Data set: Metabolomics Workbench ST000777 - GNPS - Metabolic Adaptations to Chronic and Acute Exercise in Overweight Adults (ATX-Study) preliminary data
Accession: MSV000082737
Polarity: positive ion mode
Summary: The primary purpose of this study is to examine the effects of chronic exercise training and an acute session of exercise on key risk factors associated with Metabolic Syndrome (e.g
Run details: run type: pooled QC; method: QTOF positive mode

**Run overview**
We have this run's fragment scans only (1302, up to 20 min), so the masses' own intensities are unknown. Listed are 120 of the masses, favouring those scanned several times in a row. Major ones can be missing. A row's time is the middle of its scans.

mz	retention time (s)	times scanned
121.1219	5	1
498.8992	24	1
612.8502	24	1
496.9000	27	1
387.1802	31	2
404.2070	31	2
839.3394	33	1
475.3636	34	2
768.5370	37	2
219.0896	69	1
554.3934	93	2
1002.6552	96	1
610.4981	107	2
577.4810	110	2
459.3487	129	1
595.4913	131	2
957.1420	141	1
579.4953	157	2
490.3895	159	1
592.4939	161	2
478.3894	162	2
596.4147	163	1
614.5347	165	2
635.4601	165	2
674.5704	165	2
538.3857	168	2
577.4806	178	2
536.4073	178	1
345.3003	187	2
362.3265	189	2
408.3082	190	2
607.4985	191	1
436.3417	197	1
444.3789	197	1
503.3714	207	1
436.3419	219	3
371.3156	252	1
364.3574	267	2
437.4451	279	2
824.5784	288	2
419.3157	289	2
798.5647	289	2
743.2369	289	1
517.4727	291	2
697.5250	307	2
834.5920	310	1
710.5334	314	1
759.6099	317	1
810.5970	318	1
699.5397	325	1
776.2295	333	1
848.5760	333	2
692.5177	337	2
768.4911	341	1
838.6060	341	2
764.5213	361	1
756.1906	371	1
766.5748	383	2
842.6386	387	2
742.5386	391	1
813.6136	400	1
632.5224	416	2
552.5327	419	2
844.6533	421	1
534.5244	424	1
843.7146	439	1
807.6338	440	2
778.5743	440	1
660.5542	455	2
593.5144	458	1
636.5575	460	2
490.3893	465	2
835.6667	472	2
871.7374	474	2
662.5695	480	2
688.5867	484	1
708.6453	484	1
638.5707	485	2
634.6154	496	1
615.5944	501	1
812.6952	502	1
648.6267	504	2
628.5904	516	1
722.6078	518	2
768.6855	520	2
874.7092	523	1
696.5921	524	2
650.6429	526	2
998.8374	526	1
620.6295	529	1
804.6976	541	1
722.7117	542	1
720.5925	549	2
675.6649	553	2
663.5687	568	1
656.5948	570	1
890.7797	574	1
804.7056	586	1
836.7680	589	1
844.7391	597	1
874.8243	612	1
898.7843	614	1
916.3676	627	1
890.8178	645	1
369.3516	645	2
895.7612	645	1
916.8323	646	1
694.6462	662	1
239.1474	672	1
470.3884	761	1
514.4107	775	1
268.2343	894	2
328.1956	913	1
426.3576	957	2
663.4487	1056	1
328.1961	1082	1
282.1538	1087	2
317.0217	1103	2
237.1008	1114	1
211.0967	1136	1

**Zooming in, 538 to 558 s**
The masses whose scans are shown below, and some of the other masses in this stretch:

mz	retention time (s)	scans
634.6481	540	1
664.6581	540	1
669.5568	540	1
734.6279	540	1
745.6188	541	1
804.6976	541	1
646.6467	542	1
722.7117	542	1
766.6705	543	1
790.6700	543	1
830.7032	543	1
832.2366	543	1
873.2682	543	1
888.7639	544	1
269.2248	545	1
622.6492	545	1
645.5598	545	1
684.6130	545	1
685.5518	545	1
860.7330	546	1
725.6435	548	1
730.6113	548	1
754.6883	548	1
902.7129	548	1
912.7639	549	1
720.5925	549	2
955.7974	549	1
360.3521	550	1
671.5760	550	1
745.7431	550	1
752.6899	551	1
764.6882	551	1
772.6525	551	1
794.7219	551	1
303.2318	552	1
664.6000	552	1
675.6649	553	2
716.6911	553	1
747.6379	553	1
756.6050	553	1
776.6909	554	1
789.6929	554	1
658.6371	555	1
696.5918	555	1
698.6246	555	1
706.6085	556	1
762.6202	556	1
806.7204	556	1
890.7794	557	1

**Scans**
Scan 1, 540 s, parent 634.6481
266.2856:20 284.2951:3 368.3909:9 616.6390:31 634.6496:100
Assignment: The ion is C42H84NO2+. Confidence 1.00.
Fragment ions: 266.2856: C18H36N+; 284.2951: C18H38NO+; 368.3909: C24H50NO+; 616.6390: C42H82NO+; 634.6496: C42H84NO2+ precursor

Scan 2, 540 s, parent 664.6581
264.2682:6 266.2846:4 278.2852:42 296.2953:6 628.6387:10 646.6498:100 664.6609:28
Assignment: Likely formula C43H85NO3 ([M+H]+, ion C43H86NO3+). Confidence 0.99. Class: Sphingolipids.
Fragment ions: 264.2682: C18H34N+; 278.2852: C19H36N+; 296.2953: C19H38NO+; 628.6387: C43H82NO+; 646.6498: C43H84NO2+; 664.6609: C43H86NO3+ precursor

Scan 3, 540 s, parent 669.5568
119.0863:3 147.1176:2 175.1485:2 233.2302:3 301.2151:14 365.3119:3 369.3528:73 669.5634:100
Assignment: Tentatively the lipid CE 18:3 (C45H74O2, [M+Na]+). Another ion of the same compound would help confirm this. Confidence 0.55.
Fragment ions: 301.2151: C18H30NaO2+; 369.3528: C27H45+; 669.5634: C45H74NaO2+ precursor

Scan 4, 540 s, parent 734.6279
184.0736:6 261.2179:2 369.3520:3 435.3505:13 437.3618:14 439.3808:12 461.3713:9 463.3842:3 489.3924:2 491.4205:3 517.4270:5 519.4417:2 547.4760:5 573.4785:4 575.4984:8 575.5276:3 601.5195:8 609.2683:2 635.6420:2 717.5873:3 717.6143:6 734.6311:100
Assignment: The ion is best explained as C45H84NO6+.
Fragment ions: 369.3520: C27H45+; 437.3618: C27H49O4+; 439.3808: C27H51O4+; 517.4270: C33H57O4+; 519.4417: C33H59O4+; 547.4760: C35H63O4+; 573.4785: C36H63NO4+•; 575.5276: C34H71O6+; 601.5195: C39H69O4+; 734.6311: C45H84NO6+ precursor

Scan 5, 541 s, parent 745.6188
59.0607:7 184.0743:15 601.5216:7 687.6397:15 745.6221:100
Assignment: Tentative composition C42H86N2O6P+.

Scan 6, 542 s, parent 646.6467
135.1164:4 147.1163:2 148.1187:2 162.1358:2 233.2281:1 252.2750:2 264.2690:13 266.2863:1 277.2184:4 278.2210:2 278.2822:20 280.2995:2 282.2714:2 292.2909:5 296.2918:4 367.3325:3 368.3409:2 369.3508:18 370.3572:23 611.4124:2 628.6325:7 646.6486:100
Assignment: Appears at about the same time as scan 2, and together they fit one molecule, C43H85NO3, as [M+H]+ there and [M+H-H2O]+ here. That would make the ion C43H84NO2+.

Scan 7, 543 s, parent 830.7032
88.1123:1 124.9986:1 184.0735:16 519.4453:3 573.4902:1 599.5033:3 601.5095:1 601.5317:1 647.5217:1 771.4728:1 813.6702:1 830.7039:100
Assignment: Lipid: PC O-40:1 (C48H96NO7P, [M+H]+).
Fragment ions: 88.1123: C5H14N+; 184.0735: C5H15NO4P+; 601.5317: C36H74O4P+; 830.7039: C48H97NO7P+ precursor

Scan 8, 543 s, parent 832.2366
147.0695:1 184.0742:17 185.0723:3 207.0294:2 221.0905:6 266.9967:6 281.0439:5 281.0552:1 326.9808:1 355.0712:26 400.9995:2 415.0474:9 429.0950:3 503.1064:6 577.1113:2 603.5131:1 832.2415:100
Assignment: Likely siloxane background ion. A better scan would help confirm this. Confidence 0.92.

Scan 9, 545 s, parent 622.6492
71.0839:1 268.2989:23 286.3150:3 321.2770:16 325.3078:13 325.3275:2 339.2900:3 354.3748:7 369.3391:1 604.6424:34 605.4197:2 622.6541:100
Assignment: The ion is C41H84NO2+. A better scan would help confirm this.

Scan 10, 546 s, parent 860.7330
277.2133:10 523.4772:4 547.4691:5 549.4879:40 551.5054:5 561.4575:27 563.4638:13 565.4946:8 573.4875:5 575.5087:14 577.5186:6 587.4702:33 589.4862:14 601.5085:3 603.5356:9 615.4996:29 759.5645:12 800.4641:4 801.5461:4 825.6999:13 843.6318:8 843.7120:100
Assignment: Tentative composition C53H98NO7+.
Fragment ions: 549.4879: C35H65O4+; 551.5054: C35H67O4+; 573.4875: C37H65O4+; 577.5186: C37H69O4+; 587.4702: C37H63O5+; 589.4862: C37H65O5+; 603.5356: C39H71O4+; 615.4996: C39H67O5+; 825.6999: C53H93O6+; 843.7120: C53H95O7+

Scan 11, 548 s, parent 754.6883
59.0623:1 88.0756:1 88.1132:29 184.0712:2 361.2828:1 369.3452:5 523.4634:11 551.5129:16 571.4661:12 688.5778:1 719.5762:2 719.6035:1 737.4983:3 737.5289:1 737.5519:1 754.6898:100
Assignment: Tentative composition C46H92NO6+. A better scan would help confirm this.

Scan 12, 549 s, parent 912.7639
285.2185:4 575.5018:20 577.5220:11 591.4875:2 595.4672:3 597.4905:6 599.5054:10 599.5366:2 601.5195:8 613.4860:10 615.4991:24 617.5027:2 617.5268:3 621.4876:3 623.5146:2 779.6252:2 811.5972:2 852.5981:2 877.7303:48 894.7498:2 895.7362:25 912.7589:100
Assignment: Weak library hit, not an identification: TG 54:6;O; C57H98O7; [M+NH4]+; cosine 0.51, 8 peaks. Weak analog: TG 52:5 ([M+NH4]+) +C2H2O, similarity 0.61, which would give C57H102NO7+. No confident formula. Losses from the precursor: H2O + NH3 to 877.7303.

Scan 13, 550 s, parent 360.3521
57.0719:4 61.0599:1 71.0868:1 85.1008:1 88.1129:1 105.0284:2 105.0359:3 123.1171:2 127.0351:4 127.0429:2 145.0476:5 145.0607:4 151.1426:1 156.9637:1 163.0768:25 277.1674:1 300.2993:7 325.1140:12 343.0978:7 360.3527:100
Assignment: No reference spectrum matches. No confident formula. By mass alone: 145.0607 C5H9N2O3+, 123.1171 C9H15+, 88.1129 C5H14N+.

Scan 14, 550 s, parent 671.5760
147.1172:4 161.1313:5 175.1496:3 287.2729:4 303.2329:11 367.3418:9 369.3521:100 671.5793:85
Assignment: Probably CE 20:5, C47H74O2, as [M+H]+. Confidence 0.75.
Fragment ions: 147.1172: C11H15+; 303.2329: C20H31O2+; 369.3521: C27H45+; 671.5793: C47H75O2+ precursor

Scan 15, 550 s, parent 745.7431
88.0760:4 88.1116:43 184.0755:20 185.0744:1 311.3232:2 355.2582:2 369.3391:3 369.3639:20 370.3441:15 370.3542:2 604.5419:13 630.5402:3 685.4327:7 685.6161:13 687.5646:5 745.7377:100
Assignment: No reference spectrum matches. No confident formula. By mass alone: 88.1116 C5H14N+, 88.0760 C4H10NO+.

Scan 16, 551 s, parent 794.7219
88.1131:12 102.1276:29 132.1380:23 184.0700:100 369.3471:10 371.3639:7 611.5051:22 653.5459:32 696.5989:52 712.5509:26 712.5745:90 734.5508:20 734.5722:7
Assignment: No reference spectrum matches. No confident formula. By mass alone: 132.1380 C7H18NO+, 102.1276 C6H16N+.

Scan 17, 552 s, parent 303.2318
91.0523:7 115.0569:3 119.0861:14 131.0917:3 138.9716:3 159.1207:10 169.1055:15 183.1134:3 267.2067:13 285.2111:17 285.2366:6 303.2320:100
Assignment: Tentative composition C20H31O2+.

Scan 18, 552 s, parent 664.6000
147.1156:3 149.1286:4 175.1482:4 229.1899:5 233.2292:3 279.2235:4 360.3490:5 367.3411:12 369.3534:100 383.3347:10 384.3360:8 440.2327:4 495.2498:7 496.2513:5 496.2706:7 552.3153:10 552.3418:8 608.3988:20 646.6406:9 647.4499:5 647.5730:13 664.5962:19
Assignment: Level 3: CE 18:3 | C45H74O2 | [M+NH4]+. Double-bond position and branching are not determined.
Fragment ions: 369.3534: C27H45+

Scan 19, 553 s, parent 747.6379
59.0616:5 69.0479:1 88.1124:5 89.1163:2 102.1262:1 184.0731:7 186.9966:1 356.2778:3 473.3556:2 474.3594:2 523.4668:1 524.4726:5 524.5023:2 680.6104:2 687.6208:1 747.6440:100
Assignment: Lipid: SM 37:0;O2 (C42H87N2O6P, [M+H]+). Only the total of carbons and double bonds is known.
Fragment ions: 88.1124: C5H14N+; 184.0731: C5H15NO4P+; 687.6208: C40H84N2O4P+; 747.6440: C42H88N2O6P+ precursor

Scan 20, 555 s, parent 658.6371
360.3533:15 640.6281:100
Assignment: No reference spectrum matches. Formula candidates: C40H84NO5+ 0.43. Losses from the precursor: H2O to 640.6281.

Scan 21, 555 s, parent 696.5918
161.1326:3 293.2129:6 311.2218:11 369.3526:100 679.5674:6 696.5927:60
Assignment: Likely formula C45H74O4 ([M+NH4]+, ion C45H78NO4+). Confidence 0.99. Class: Steroids and steroid derivatives.
Fragment ions: 293.2129: C18H29O3+; 311.2218: C18H31O4+; 369.3526: C27H45+; 679.5674: C45H75O4+; 696.5927: C45H78NO4+ precursor

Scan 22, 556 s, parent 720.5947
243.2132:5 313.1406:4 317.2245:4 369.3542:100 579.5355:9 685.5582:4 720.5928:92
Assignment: Tentatively CCCCCC(O)C=CC1C(=O)C=CC1CC=CCCCC(=O)OC1CCC2(C)C(=CCC3C2CCC2(C)C(C(C)CCCC(C)C)CCC32)C1 (C47H74O4, [M+NH4]+). Confidence 0.70. Class: Steroids and steroid derivatives.
Fragment ions: 369.3542: C27H45+; 579.5355: C37H71O4+; 685.5582: C47H73O3+; 720.5928: C47H78NO4+ precursor
Structure candidates for C47H74O4 [M+NH4]+, most likely first: CCCCCC(O)C=CC1C(=O)C=CC1CC=CCCCC(=O)OC1CCC2(C)C(=CCC3C2CCC2(C)C(C(C)CCCC(C)C)CCC32)C1: 70%; other: 30%

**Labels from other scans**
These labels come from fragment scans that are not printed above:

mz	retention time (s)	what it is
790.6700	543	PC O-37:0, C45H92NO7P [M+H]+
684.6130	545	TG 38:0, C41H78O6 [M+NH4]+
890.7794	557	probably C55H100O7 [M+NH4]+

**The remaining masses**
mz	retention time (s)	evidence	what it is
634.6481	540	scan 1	C42H84NO2+
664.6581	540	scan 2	probably C43H85NO3 [M+H]+
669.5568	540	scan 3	tentatively CE 18:3, C45H74O2 [M+Na]+
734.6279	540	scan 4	C45H84NO6+
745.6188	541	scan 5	tentatively C42H86N2O6P+
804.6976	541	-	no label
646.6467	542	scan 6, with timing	probably [M+H-H2O]+ of the molecule that gives 664.6581 (C43H85NO3)
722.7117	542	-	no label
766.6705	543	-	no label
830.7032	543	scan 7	PC O-40:1, C48H96NO7P [M+H]+
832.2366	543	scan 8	probably a siloxane background ion
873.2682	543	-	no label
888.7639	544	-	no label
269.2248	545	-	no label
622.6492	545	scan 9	probably C41H84NO2+
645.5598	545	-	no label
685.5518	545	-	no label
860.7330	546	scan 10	tentatively C53H98NO7+
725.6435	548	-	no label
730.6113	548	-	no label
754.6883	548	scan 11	tentatively C46H92NO6+
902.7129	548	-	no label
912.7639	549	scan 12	no label
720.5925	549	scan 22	tentatively CCCCCC(O)C=CC1C(=O)C=CC1CC=CCCCC(=O)OC1CCC2(C)C(=CCC3C2CCC2(C)C(C(C)CCCC(C)C)CCC32)C1, C47H74O4 [M+NH4]+
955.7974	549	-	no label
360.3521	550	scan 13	no label
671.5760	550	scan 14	likely CE 20:5, C47H74O2 [M+H]+
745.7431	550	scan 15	no label
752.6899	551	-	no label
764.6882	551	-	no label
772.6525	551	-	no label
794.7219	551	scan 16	no label
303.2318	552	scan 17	tentatively C20H31O2+
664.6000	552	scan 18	CE 18:3, C45H74O2 [M+NH4]+
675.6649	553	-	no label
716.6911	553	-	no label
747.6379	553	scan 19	SM 37:0;O2, C42H87N2O6P [M+H]+
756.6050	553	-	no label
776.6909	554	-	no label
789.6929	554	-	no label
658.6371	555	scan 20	no label
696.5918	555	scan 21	probably C45H74O4 [M+NH4]+
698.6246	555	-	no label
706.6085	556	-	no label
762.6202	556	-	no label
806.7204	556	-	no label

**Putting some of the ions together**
- At 540 s, 2 masses probably come from one molecule, C43H85NO3: 664.6581 [M+H]+ and 646.6467 [M+H-H2O]+.